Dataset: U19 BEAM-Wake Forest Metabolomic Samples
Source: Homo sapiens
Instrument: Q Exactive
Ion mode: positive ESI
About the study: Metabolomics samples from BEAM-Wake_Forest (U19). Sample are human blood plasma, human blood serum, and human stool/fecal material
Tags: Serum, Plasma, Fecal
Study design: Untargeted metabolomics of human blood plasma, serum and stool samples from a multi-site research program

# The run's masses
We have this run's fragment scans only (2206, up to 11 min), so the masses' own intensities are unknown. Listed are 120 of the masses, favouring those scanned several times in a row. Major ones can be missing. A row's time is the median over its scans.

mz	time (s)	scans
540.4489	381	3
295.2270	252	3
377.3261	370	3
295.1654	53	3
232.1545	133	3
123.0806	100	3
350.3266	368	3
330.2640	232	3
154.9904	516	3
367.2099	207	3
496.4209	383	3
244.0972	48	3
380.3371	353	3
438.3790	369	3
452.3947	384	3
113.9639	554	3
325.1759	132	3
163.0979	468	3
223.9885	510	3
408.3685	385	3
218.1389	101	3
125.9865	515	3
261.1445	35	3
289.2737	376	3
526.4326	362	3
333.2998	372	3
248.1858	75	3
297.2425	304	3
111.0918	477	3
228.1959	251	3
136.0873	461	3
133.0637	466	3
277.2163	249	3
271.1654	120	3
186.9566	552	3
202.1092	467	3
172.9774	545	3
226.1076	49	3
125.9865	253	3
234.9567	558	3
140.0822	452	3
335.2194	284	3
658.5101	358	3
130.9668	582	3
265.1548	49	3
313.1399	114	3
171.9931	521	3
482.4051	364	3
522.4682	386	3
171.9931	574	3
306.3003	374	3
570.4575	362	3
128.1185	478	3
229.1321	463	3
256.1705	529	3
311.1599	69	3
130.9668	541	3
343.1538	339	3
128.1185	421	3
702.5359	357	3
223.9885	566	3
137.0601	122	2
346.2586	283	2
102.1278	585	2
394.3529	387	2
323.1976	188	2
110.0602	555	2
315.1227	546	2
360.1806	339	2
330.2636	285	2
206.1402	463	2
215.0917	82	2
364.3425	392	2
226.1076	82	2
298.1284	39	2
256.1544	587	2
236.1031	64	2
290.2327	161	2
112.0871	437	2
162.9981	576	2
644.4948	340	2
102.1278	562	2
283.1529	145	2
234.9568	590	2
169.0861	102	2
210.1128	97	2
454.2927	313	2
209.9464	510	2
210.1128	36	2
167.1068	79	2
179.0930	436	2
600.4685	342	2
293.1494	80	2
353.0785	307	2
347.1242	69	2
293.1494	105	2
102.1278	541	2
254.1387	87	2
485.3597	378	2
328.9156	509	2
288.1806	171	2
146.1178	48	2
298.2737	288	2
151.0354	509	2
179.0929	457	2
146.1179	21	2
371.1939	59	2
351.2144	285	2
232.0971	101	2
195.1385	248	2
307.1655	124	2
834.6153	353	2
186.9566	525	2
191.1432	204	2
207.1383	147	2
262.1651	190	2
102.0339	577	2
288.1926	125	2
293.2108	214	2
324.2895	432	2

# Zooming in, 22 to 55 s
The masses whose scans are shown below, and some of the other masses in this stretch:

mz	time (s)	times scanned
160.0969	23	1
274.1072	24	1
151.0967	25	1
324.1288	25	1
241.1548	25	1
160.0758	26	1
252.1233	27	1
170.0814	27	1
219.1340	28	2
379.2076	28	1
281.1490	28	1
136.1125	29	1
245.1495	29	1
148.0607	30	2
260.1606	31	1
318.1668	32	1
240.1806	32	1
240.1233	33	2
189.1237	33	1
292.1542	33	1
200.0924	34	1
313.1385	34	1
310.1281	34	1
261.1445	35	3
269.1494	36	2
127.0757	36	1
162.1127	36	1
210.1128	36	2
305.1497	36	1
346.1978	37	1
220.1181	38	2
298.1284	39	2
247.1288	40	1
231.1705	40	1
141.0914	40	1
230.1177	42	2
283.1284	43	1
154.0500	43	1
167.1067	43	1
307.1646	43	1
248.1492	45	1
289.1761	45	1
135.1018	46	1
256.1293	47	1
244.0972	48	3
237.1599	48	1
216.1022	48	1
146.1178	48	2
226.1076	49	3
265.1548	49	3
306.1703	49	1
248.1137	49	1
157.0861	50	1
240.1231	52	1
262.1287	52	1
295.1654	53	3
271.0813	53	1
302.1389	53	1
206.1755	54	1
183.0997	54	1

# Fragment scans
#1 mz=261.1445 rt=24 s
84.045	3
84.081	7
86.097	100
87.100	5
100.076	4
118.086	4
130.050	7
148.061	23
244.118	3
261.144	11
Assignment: Putatively Leu-Glu (C11H20N2O5, [M+H]+): O=C(O)CCC(NC(=O)C(N)CC(C)C)C(=O)O No standard was run, so an isomer is possible.
Assigned peaks:
- 84.045 C4H6NO+
- 84.081 C5H10N+
- 86.097 C5H12N+
- 100.076 C5H10NO+
- 118.086 C5H12NO2+
- 130.050 C5H8NO3+
- 148.061 C5H10NO4+
- 261.144 precursor

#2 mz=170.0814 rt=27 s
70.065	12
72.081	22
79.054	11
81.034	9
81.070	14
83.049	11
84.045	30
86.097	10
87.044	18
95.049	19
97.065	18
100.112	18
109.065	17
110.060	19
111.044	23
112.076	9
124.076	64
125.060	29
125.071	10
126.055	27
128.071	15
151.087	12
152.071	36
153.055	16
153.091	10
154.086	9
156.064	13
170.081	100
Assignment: Composition C8H12NO3+; not identified further.
Assigned peaks:
- 70.065 C4H8N+
- 72.081 C4H10N+ (C4H2O3 lost)
- 79.054 C6H7+ (C2H5NO3 lost)
- 81.034 C5H5O+ (C3H7NO2 lost)
- 81.070 C6H9+ (C2H3NO3 lost)
- 83.049 C5H7O+ (C3H5NO2 lost)
- 84.045 C4H6NO+ (C4H6O2 lost)
- 86.097 C5H12N+ (C3O3 lost)
- 87.044 C4H7O2+ (C4H5NO lost)
- 95.049 C6H7O+ (C2H5NO2 lost)
- 97.065 C6H9O+ (C2H3NO2 lost)
- 109.065 C7H9O+ (CH3NO2 lost)
- 110.060 C6H8NO+ (C2H4O2 lost)
- 111.044 C6H7O2+ (C2H5NO lost)
- 112.076 C6H10NO+ (C2H2O2 lost)
- 124.076 C7H10NO+ (CH2O2 lost)
- 125.060 C7H9O2+ (CH3NO lost)
- 126.055 C6H8NO2+ (C2H4O lost)
- 128.071 C6H10NO2+ (C2H2O lost)
- 152.071 C8H10NO2+ (H2O lost)
- 153.055 C8H9O3+ (NH3 lost)
- 170.081 precursor

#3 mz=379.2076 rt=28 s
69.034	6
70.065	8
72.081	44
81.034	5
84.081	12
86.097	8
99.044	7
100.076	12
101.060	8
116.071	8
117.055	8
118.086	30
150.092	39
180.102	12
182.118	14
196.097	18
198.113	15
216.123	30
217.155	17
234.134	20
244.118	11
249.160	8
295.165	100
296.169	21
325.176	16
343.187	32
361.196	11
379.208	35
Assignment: Ion C16H31N2O8+, likely [M+H]+ of C16H30N2O8; structure open. Class: Carboxylic acids and derivatives.
Assigned peaks:
- 69.034 C4H5O+
- 70.065 C4H8N+
- 72.081 C4H10N+
- 81.034 C5H5O+
- 84.081 C5H10N+
- 86.097 C5H12N+
- 99.044 C5H7O2+
- 100.076 C5H10NO+
- 101.060 C5H9O2+
- 116.071 C5H10NO2+
- 117.055 C5H9O3+
- 118.086 C5H12NO2+
- 150.092 C9H12NO+
- 180.102 C10H14NO2+
- 182.118 C10H16NO2+
- 196.097 C10H14NO3+
- 198.113 C10H16NO3+
- 216.123 C10H18NO4+
- 217.155 C10H21N2O3+
- 234.134 C10H20NO5+
- 244.118 C11H18NO5+
- 249.160 C14H21N2O2+
- 295.165 C15H23N2O4+
- 325.176 C16H25N2O5+ (3 H2O lost)
- 343.187 C16H27N2O6+ (2 H2O lost)
- 361.196 C16H29N2O7+ (H2O lost)
- 379.208 precursor
Chance of each structure for C16H30N2O8 [M+H]+:
- 0.12 CC(C)C(NC(=O)C(NCC(=O)C(O)C(O)C(O)CO)C(C)C)C(=O)O (in silico)
- 0.04 CC(C)C(NC(=O)C(NCC1(O)OC(CO)C(O)C1O)C(C)C)C(=O)O (in silico)
- 0.84 not listed

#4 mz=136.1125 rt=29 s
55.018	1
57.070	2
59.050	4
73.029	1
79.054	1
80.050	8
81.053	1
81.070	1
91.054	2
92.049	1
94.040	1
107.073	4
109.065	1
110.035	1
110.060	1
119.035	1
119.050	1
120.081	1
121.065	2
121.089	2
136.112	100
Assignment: Composition C9H14N+; not identified further.
Assigned peaks:
- 57.070 C4H9+ (C5H5N lost)
- 79.054 C6H7+ (C3H7N lost)
- 80.050 C5H6N+ (C4H8 lost)
- 81.070 C6H9+ (C3H5N lost)
- 91.054 C7H7+ (C2H7N lost)
- 92.049 C6H6N+ (C3H8 lost)
- 107.073 C7H9N+•
- 120.081 C8H10N+ (CH4 lost)
- 121.089 C8H11N+•
- 136.112 precursor

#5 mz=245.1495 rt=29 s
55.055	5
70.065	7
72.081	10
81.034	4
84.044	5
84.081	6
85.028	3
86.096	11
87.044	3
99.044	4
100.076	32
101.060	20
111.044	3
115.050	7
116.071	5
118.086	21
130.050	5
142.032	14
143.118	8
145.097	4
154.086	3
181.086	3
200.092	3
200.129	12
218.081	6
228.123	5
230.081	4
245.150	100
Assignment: Composition C11H21N2O4+; not identified further. Class: Carboxylic acids and derivatives.
Assigned peaks:
- 55.055 C4H7+
- 70.065 C4H8N+
- 72.081 C4H10N+
- 81.034 C5H5O+
- 84.044 C4H6NO+
- 84.081 C5H10N+
- 85.028 C4H5O2+
- 86.096 C5H12N+
- 87.044 C4H7O2+
- 99.044 C5H7O2+
- 100.076 C5H10NO+
- 101.060 C5H9O2+
- 111.044 C6H7O2+
- 115.050 C4H7N2O2+
- 116.071 C5H10NO2+
- 118.086 C5H12NO2+
- 130.050 C5H8NO3+
- 143.118 C7H15N2O+
- 145.097 C6H13N2O2+
- 154.086 C8H12NO2+ (C3H9NO2 lost)
- 181.086 C10H13O3+
- 200.092 C9H14NO4+ (C2H7N lost)
- 200.129 C10H18NO3+ (CH3NO lost)
- 228.123 C11H18NO4+ (NH3 lost)
- 245.150 precursor

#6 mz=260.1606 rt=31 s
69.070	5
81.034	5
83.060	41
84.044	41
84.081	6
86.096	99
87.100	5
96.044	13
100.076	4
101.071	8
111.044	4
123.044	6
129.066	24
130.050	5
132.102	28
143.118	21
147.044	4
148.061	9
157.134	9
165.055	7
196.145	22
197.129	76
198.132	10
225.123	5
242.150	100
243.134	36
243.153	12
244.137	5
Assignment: Ion C11H22N3O4+, likely [M+H]+ of C11H21N3O4; structure open. Class: Carboxylic acids and derivatives.
Assigned peaks:
- 69.070 C5H9+
- 81.034 C5H5O+
- 83.060 C4H7N2+
- 84.044 C4H6NO+
- 84.081 C5H10N+
- 86.096 C5H12N+
- 96.044 C5H6NO+
- 100.076 C5H10NO+
- 101.071 C4H9N2O+
- 111.044 C6H7O2+
- 123.044 C7H7O2+
- 129.066 C5H9N2O2+
- 130.050 C5H8NO3+
- 132.102 C6H14NO2+
- 143.118 C7H15N2O+
- 148.061 C5H10NO4+
- 157.134 C8H17N2O+
- 196.145 C10H18N3O+ (CH2O2 + H2O lost)
- 197.129 C10H17N2O2+ (CH5NO2 lost)
- 225.123 C11H17N2O3+ (H2O + NH3 lost)
- 242.150 C11H20N3O3+ (H2O lost)
- 243.134 C11H19N2O4+ (NH3 lost)
Chance of each structure for C11H21N3O4 [M+H]+:
- 0.10 Gln-Ile, CCC(C)C(NC(=O)C(N)CCC(N)=O)C(=O)O
- 0.06 Gln-Leu, CC(C)CC(NC(=O)C(N)CCC(N)=O)C(=O)O
- 0.84 not listed

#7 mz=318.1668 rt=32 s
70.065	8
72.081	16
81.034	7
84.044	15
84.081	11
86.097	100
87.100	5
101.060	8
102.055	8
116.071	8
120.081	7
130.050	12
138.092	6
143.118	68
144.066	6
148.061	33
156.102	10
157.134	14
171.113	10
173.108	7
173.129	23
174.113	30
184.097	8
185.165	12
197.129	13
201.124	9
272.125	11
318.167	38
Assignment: Ion C13H24N3O6+, likely [M+H]+ of C13H23N3O6; structure open.
Assigned peaks:
- 70.065 C4H8N+
- 72.081 C4H10N+
- 81.034 C5H5O+
- 84.044 C4H6NO+
- 84.081 C5H10N+
- 86.097 C5H12N+
- 101.060 C5H9O2+
- 102.055 C4H8NO2+
- 116.071 C5H10NO2+
- 120.081 C8H10N+
- 130.050 C5H8NO3+
- 138.092 C8H12NO+
- 143.118 C7H15N2O+
- 144.066 C6H10NO3+
- 148.061 C5H10NO4+
- 156.102 C8H14NO2+
- 157.134 C8H17N2O+
- 171.113 C8H15N2O2+
- 173.108 C11H13N2+
- 173.129 C8H17N2O2+
- 174.113 C8H16NO3+
- 184.097 C9H14NO3+
- 185.165 C10H21N2O+
- 197.129 C10H17N2O2+
- 201.124 C9H17N2O3+
- 272.125 C11H18N3O5+ (C2H6O lost)
- 318.167 precursor

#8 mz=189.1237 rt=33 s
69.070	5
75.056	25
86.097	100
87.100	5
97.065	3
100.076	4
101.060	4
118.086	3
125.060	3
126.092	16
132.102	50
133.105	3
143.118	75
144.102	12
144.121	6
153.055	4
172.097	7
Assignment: Ion C8H17N2O3+, likely [M+H]+ of C8H16N2O3; structure open. Class: Carboxylic acids and derivatives.
Assigned peaks:
- 69.070 C5H9+
- 75.056 C2H7N2O+
- 86.097 C5H12N+
- 100.076 C5H10NO+ (C3H7NO2 lost)
- 126.092 C7H12NO+ (CH5NO2 lost)
- 132.102 C6H14NO2+ (C2H3NO lost)
- 143.118 C7H15N2O+ (CH2O2 lost)
- 144.102 C7H14NO2+ (CH3NO lost)
- 172.097 C8H14NO3+ (NH3 lost)
Chance of each structure for C8H16N2O3 [M+H]+:
- 0.15 Gly-Ile, CCC(C)C(NC(=O)CN)C(=O)O
- 0.12 Gly-Leu, CC(C)CC(NC(=O)CN)C(=O)O
- 0.73 not listed

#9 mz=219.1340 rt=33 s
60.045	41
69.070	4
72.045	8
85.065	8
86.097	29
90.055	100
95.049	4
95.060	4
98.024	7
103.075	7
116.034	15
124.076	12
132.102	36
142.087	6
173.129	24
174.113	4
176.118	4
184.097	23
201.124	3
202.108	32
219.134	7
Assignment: Ion C9H19N2O4+, likely [M+H]+ of C9H18N2O4; structure open. Class: Carboxylic acids and derivatives.
Assigned peaks:
- 60.045 C2H6NO+
- 72.045 C3H6NO+
- 85.065 C5H9O+
- 86.097 C5H12N+
- 90.055 C3H8NO2+
- 95.049 C6H7O+
- 98.024 C4H4NO2+
- 103.075 C5H11O2+
- 116.034 C4H6NO3+
- 124.076 C7H10NO+
- 132.102 C6H14NO2+ (C3H5NO2 lost)
- 142.087 C7H12NO2+ (C2H7NO2 lost)
- 173.129 C8H17N2O2+ (CH2O2 lost)
- 184.097 C9H14NO3+ (H2O + NH3 lost)
- 202.108 C9H16NO4+ (NH3 lost)
- 219.134 precursor
Chance of each structure for C9H18N2O4 [M+H]+:
- 0.47 Pantothenamide, CC(C)(CO)C(O)C(=O)NCCC(N)=O
- 0.04 CC(C)(CN)C(O)C(=O)NCCC(=O)O
- 0.49 not listed

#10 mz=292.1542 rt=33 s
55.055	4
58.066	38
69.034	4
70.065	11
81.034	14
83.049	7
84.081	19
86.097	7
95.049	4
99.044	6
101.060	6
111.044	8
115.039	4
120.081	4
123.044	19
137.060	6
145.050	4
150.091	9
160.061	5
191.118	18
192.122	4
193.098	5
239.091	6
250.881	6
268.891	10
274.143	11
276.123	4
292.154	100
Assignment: Ion formula probably C16H22NO4+.
Assigned peaks:
- 55.055 C4H7+
- 58.066 C3H8N+
- 69.034 C4H5O+
- 70.065 C4H8N+
- 81.034 C5H5O+
- 83.049 C5H7O+
- 84.081 C5H10N+
- 86.097 C5H12N+
- 95.049 C6H7O+
- 99.044 C5H7O2+
- 101.060 C5H9O2+
- 111.044 C6H7O2+
- 115.039 C5H7O3+
- 120.081 C8H10N+
- 123.044 C7H7O2+
- 137.060 C8H9O2+
- 145.050 C6H9O4+
- 150.091 C9H12NO+
- 160.061 C6H10NO4+
- 274.143 C16H20NO3+ (H2O lost)
- 276.123 C15H18NO4+ (CH4 lost)
- 292.154 precursor

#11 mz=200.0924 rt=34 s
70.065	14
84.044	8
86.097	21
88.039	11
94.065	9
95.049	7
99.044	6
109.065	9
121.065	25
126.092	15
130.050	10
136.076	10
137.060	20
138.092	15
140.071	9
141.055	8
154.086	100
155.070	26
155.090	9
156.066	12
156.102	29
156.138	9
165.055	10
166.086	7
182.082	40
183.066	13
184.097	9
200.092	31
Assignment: Composition C9H14NO4+; not identified further.
Assigned peaks:
- 70.065 C4H8N+
- 84.044 C4H6NO+
- 86.097 C5H12N+
- 88.039 C3H6NO2+
- 94.065 C6H8N+
- 95.049 C6H7O+
- 99.044 C5H7O2+
- 109.065 C7H9O+ (C2H5NO3 lost)
- 121.065 C8H9O+ (CH5NO3 lost)
- 126.092 C7H12NO+ (C2H2O3 lost)
- 130.050 C5H8NO3+ (C4H6O lost)
- 136.076 C8H10NO+ (CH2O2 + H2O lost)
- 137.060 C8H9O2+ (CH5NO2 lost)
- 138.092 C8H12NO+ (CH2O3 lost)
- 140.071 C7H10NO2+ (C2H4O2 lost)
- 141.055 C7H9O3+ (C2H5NO lost)
- 154.086 C8H12NO2+ (CH2O2 lost)
- 155.070 C8H11O3+ (CH3NO lost)
- 156.066 C7H10NO3+ (C2H4O lost)
- 156.102 C8H14NO2+ (CO2 lost)
- 165.055 C9H9O3+ (H2O + NH3 lost)
- 182.082 C9H12NO3+ (H2O lost)
- 183.066 C9H11O4+ (NH3 lost)
- 200.092 precursor

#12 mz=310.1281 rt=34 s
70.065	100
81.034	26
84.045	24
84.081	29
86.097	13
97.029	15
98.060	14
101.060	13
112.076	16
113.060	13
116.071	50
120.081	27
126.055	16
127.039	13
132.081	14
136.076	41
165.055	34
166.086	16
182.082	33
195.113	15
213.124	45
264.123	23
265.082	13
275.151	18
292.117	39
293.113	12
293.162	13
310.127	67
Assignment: Composition C15H20NO6+; not identified further. Class: Carboxylic acids and derivatives.
Assigned peaks:
- 70.065 C4H8N+
- 81.034 C5H5O+
- 84.045 C4H6NO+
- 84.081 C5H10N+
- 86.097 C5H12N+
- 97.029 C5H5O2+
- 98.060 C5H8NO+
- 101.060 C5H9O2+
- 112.076 C6H10NO+
- 113.060 C6H9O2+
- 116.071 C5H10NO2+
- 120.081 C8H10N+
- 126.055 C6H8NO2+
- 127.039 C6H7O3+
- 132.081 C9H10N+
- 136.076 C8H10NO+
- 165.055 C9H9O3+
- 166.086 C9H12NO2+
- 182.082 C9H12NO3+
- 264.123 C14H18NO4+ (CH2O2 lost)
- 310.127 precursor

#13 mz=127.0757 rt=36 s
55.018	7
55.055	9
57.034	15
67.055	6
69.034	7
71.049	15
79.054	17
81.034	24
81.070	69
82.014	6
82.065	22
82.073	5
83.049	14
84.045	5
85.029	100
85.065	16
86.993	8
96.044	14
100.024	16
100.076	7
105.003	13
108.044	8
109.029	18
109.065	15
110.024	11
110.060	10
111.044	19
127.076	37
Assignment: Composition C7H11O2+; not identified further.
Assigned peaks:
- 55.018 C3H3O+ (C4H8O lost)
- 55.055 C4H7+ (C3H4O2 lost)
- 57.034 C3H5O+ (C4H6O lost)
- 67.055 C5H7+ (C2H4O2 lost)
- 69.034 C4H5O+ (C3H6O lost)
- 71.049 C4H7O+ (C3H4O lost)
- 79.054 C6H7+ (CH4O2 lost)
- 81.034 C5H5O+ (C2H6O lost)
- 81.070 C6H9+ (CH2O2 lost)
- 83.049 C5H7O+ (C2H4O lost)
- 85.029 C4H5O2+ (C3H6 lost)
- 85.065 C5H9O+ (C2H2O lost)
- 109.065 C7H9O+ (H2O lost)
- 111.044 C6H7O2+ (CH4 lost)
- 127.076 precursor

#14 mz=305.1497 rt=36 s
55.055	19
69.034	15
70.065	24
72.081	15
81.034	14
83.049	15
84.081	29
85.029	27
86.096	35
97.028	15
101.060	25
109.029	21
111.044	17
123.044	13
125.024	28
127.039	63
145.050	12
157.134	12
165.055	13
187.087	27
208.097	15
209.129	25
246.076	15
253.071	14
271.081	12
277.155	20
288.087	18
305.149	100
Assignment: Formula C16H20N2O4 ([M+H]+), rings plus double bonds: 8. No structure assigned.
Assigned peaks:
- 55.055 C4H7+
- 69.034 C4H5O+
- 70.065 C4H8N+
- 72.081 C4H10N+
- 81.034 C5H5O+
- 83.049 C5H7O+
- 84.081 C5H10N+
- 85.029 C4H5O2+
- 86.096 C5H12N+
- 97.028 C5H5O2+
- 101.060 C5H9O2+
- 109.029 C6H5O2+
- 111.044 C6H7O2+
- 123.044 C7H7O2+
- 125.024 C6H5O3+
- 127.039 C6H7O3+
- 145.050 C6H9O4+
- 157.134 C8H17N2O+
- 165.055 C9H9O3+
- 187.087 C11H11N2O+
- 208.097 C11H14NO3+ (C5H7NO lost)
- 209.129 C11H17N2O2+ (C5H4O2 lost)
- 246.076 C13H12NO4+ (C3H9N lost)
- 277.155 C15H21N2O3+ (CO lost)
- 305.149 precursor

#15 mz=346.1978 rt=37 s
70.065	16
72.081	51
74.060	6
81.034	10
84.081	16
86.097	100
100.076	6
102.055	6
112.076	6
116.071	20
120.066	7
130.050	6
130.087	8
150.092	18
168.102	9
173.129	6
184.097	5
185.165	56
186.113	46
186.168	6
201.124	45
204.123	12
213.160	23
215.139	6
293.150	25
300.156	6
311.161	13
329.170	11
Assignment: Ion C15H28N3O6+, likely [M+H]+ of C15H27N3O6; structure open. Class: Polypeptides.
Assigned peaks:
- 70.065 C4H8N+
- 72.081 C4H10N+
- 74.060 C3H8NO+
- 81.034 C5H5O+
- 84.081 C5H10N+
- 86.097 C5H12N+
- 100.076 C5H10NO+
- 102.055 C4H8NO2+
- 112.076 C6H10NO+
- 116.071 C5H10NO2+
- 120.066 C4H10NO3+
- 130.050 C5H8NO3+
- 130.087 C6H12NO2+
- 150.092 C9H12NO+
- 168.102 C9H14NO2+
- 173.129 C8H17N2O2+
- 184.097 C9H14NO3+
- 185.165 C10H21N2O+
- 186.113 C9H16NO3+
- 201.124 C9H17N2O3+
- 204.123 C9H18NO4+
- 213.160 C11H21N2O2+
- 215.139 C10H19N2O3+
- 293.150 C15H21N2O4+ (2 H2O + NH3 lost)
- 300.156 C13H22N3O5+ (C2H6O lost)
- 311.161 C15H23N2O5+ (H2O + NH3 lost)
- 329.170 C15H25N2O6+ (NH3 lost)
Chance of each structure for C15H27N3O6 [M+H]+:
- 0.07 Val-Leu-Asp, CC(C)CC(NC(=O)C(N)C(C)C)C(=O)NC(CC(=O)O)C(=O)O
- 0.04 Val-Ile-Asp, CCC(C)C(NC(=O)C(N)C(C)C)C(=O)NC(CC(=O)O)C(=O)O
- 0.89 not listed

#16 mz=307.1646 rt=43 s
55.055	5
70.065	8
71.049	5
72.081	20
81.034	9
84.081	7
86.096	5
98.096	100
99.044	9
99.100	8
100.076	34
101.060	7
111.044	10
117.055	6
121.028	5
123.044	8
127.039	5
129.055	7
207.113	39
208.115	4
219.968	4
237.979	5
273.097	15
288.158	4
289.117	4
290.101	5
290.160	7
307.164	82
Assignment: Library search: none. Formula candidates: C16H23N2O4+, score 0.63. Top candidate: [M+H]+ of C16H22N2O4. If C16H23N2O4+: fragment formulas: 207.113 C11H15N2O2+, 129.055 C6H9O3+, 127.039 C6H7O3+, 123.044 C7H7O2+, 121.028 C7H5O2+, 117.055 C5H9O3+, 111.044 C6H7O2+, 101.060 C5H9O2+, 100.076 C5H10NO+, 99.044 C5H7O2+, 98.096 C6H12N+, 86.096 C5H12N+, 84.081 C5H10N+, 81.034 C5H5O+, 72.081 C4H10N+, 71.049 C4H7O+, 70.065 C4H8N+, 55.055 C4H7+.

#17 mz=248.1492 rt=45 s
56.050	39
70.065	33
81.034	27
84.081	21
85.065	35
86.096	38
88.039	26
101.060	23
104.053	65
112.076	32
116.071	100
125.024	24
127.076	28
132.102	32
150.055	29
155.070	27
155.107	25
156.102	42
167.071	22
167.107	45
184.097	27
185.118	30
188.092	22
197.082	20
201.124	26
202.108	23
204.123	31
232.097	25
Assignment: Ion formula probably C11H22NO5+.
Assigned peaks:
- 56.050 C3H6N+
- 70.065 C4H8N+
- 81.034 C5H5O+
- 84.081 C5H10N+
- 85.065 C5H9O+
- 86.096 C5H12N+
- 88.039 C3H6NO2+
- 101.060 C5H9O2+
- 112.076 C6H10NO+
- 116.071 C5H10NO2+
- 125.024 C6H5O3+
- 127.076 C7H11O2+
- 132.102 C6H14NO2+
- 150.055 C8H8NO2+
- 155.070 C8H11O3+
- 155.107 C9H15O2+ (C2H7NO3 lost)
- 156.102 C8H14NO2+ (C3H8O3 lost)
- 167.071 C9H11O3+
- 167.107 C10H15O2+
- 184.097 C9H14NO3+
- 185.118 C10H17O3+ (CH5NO2 lost)
- 188.092 C8H14NO4+ (C3H8O lost)
- 202.108 C9H16NO4+ (C2H6O lost)
- 204.123 C9H18NO4+ (C2H4O lost)

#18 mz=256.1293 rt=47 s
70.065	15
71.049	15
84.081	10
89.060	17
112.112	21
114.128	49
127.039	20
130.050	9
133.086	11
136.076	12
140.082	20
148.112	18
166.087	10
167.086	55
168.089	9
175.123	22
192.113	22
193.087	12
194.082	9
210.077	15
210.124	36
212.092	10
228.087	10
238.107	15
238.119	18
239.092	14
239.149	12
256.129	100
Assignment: Ion C11H18N3O4+, likely [M+H]+ of C11H17N3O4; structure open.
Assigned peaks:
- 70.065 C4H8N+
- 71.049 C4H7O+
- 84.081 C5H10N+
- 89.060 C4H9O2+
- 112.112 C7H14N+
- 114.128 C7H16N+
- 127.039 C6H7O3+
- 130.050 C5H8NO3+
- 133.086 C6H13O3+
- 136.076 C8H10NO+
- 140.082 C6H10N3O+
- 148.112 C10H14N+
- 166.087 C9H12NO2+ (C2H6N2O2 lost)
- 192.113 C10H14N3O+ (CH2O2 + H2O lost)
- 194.082 C10H12NO3+ (CH6N2O lost)
- 210.077 C10H12NO4+ (CH6N2 lost)
- 210.124 C10H16N3O2+ (CH2O2 lost)
- 212.092 C10H14NO4+ (CH4N2 lost)
- 238.119 C11H16N3O3+ (H2O lost)
- 256.129 precursor

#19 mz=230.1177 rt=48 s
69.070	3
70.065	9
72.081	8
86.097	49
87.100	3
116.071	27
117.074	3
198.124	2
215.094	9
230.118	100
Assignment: Ion C14H16NO2+, likely [M+H]+ of C14H15NO2; structure open.
Assigned peaks:
- 69.070 C5H9+
- 70.065 C4H8N+
- 72.081 C4H10N+
- 116.071 C5H10NO2+
- 215.094 C13H13NO2+•
- 230.118 precursor
Chance of each structure for C14H15NO2 [M+H]+:
- 0.11 5-methoxy-2,3,4,10-tetrahydro-1H-acridin-9-one, COc1cccc2c(=O)c3c([nH]c12)CCCC3
- 0.06 6-methoxy-2,4-dimethyl-2,3-dihydrofuro[3,2-c]quinoline, COc1cccc2c3c(c(C)nc12)CC(C)O3
- 0.83 not listed

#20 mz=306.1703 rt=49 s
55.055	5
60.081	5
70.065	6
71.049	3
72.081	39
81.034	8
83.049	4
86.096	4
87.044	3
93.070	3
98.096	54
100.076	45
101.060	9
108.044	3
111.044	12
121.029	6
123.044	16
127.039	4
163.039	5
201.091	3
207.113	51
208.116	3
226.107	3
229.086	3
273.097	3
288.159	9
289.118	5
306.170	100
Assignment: Ion formula probably C17H24NO4+.
Assigned peaks:
- 55.055 C4H7+
- 60.081 C3H10N+
- 70.065 C4H8N+
- 71.049 C4H7O+
- 72.081 C4H10N+
- 81.034 C5H5O+
- 83.049 C5H7O+
- 86.096 C5H12N+
- 87.044 C4H7O2+
- 93.070 C7H9+
- 98.096 C6H12N+
- 100.076 C5H10NO+
- 101.060 C5H9O2+
- 108.044 C6H6NO+
- 111.044 C6H7O2+
- 121.029 C7H5O2+
- 123.044 C7H7O2+
- 127.039 C6H7O3+
- 163.039 C9H7O3+
- 201.091 C13H13O2+
- 226.107 C11H16NO4+ (C6H8 lost)
- 229.086 C14H13O3+
- 288.159 C17H22NO3+ (H2O lost)
- 306.170 precursor

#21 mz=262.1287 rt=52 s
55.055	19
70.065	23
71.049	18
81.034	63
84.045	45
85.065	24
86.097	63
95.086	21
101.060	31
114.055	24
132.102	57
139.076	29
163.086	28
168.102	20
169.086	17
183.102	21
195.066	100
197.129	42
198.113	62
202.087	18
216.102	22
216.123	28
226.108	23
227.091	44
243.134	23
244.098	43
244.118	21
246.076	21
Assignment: Ion C11H20NO6+, likely [M+H]+ of C11H19NO6; structure open.
Assigned peaks:
- 55.055 C4H7+
- 70.065 C4H8N+
- 71.049 C4H7O+
- 81.034 C5H5O+
- 84.045 C4H6NO+
- 85.065 C5H9O+
- 86.097 C5H12N+
- 95.086 C7H11+
- 101.060 C5H9O2+
- 114.055 C5H8NO2+
- 132.102 C6H14NO2+
- 139.076 C8H11O2+
- 168.102 C9H14NO2+ (C2H6O4 lost)
- 169.086 C9H13O3+ (C2H7NO3 lost)
- 183.102 C10H15O3+ (CH5NO3 lost)
- 195.066 C10H11O4+
- 198.113 C10H16NO3+ (CH2O2 + H2O lost)
- 216.123 C10H18NO4+ (CH2O2 lost)
- 226.108 C11H16NO4+ (2 H2O lost)
- 227.091 C11H15O5+ (H2O + NH3 lost)
- 244.118 C11H18NO5+ (H2O lost)

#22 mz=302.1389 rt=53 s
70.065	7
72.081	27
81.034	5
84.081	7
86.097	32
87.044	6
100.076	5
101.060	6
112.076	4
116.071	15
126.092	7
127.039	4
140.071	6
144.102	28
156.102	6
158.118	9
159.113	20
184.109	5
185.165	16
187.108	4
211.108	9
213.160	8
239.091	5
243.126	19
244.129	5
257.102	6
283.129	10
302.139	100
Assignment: Ion formula probably C17H20NO4+. A better scan would help confirm this.
Assigned peaks:
- 70.065 C4H8N+
- 72.081 C4H10N+
- 81.034 C5H5O+
- 84.081 C5H10N+
- 86.097 C5H12N+
- 87.044 C4H7O2+
- 100.076 C5H10NO+
- 101.060 C5H9O2+
- 112.076 C6H10NO+
- 116.071 C5H10NO2+
- 126.092 C7H12NO+
- 127.039 C6H7O3+
- 140.071 C7H10NO2+
- 144.102 C7H14NO2+
- 156.102 C8H14NO2+
- 243.126 C15H17NO2+•
- 302.139 precursor
Chance of each structure for C17H19NO4 [M+H]+:
- 0.21 Fenoxycarb, CCOC(=O)NCCOc1ccc(Oc2ccccc2)cc1
- 0.79 not listed

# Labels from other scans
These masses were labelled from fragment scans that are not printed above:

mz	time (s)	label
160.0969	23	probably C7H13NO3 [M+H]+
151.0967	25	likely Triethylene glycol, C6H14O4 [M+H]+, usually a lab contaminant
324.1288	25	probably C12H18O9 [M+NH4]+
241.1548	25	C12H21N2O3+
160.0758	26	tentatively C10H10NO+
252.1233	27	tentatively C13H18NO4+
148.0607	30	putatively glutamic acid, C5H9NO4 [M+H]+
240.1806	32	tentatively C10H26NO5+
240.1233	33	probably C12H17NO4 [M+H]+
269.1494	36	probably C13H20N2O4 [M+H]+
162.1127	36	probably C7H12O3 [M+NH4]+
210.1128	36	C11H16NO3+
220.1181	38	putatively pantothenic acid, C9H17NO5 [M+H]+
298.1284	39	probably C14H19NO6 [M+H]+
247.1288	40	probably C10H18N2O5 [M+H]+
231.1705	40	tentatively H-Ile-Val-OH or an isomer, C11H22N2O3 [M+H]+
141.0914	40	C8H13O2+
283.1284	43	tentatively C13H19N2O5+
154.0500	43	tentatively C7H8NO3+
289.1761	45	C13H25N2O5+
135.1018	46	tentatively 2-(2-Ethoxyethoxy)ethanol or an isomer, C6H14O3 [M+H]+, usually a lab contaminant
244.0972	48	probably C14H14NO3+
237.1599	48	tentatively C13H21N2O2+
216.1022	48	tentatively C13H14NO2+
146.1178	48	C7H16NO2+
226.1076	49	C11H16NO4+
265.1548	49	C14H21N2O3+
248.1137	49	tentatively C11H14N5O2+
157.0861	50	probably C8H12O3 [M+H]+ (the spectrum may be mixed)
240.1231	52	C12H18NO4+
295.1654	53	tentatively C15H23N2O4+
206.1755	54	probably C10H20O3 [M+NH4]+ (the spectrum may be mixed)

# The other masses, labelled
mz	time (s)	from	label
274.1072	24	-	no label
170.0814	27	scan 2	C8H12NO3+
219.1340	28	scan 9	probably C9H18N2O4 [M+H]+
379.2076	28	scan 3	probably C16H30N2O8 [M+H]+
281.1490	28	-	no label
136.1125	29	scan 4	C9H14N+
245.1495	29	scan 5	C11H21N2O4+
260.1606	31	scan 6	probably C11H21N3O4 [M+H]+
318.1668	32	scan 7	probably C13H23N3O6 [M+H]+
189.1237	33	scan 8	probably C8H16N2O3 [M+H]+
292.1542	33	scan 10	tentatively C16H22NO4+
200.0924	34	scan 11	C9H14NO4+
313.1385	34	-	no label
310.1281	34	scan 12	C15H20NO6+
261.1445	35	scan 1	putatively Leu-Glu or an isomer, C11H20N2O5 [M+H]+
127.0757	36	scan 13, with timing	probably [M+H-H2O]+ of the molecule that gives 162.1127 (C7H12O3)
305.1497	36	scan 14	probably C16H20N2O4 [M+H]+
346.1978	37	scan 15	probably C15H27N3O6 [M+H]+
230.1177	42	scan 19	probably C14H15NO2 [M+H]+
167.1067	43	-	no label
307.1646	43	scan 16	no label
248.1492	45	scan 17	tentatively C11H22NO5+
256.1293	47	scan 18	probably C11H17N3O4 [M+H]+
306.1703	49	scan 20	tentatively C17H24NO4+
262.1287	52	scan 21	probably C11H19NO6 [M+H]+
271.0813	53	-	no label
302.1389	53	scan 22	tentatively C17H20NO4+
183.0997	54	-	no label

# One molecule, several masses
- At 36 s, 2 masses probably come from one molecule, C7H12O3: 162.1127 [M+NH4]+ and 127.0757 [M+H-H2O]+.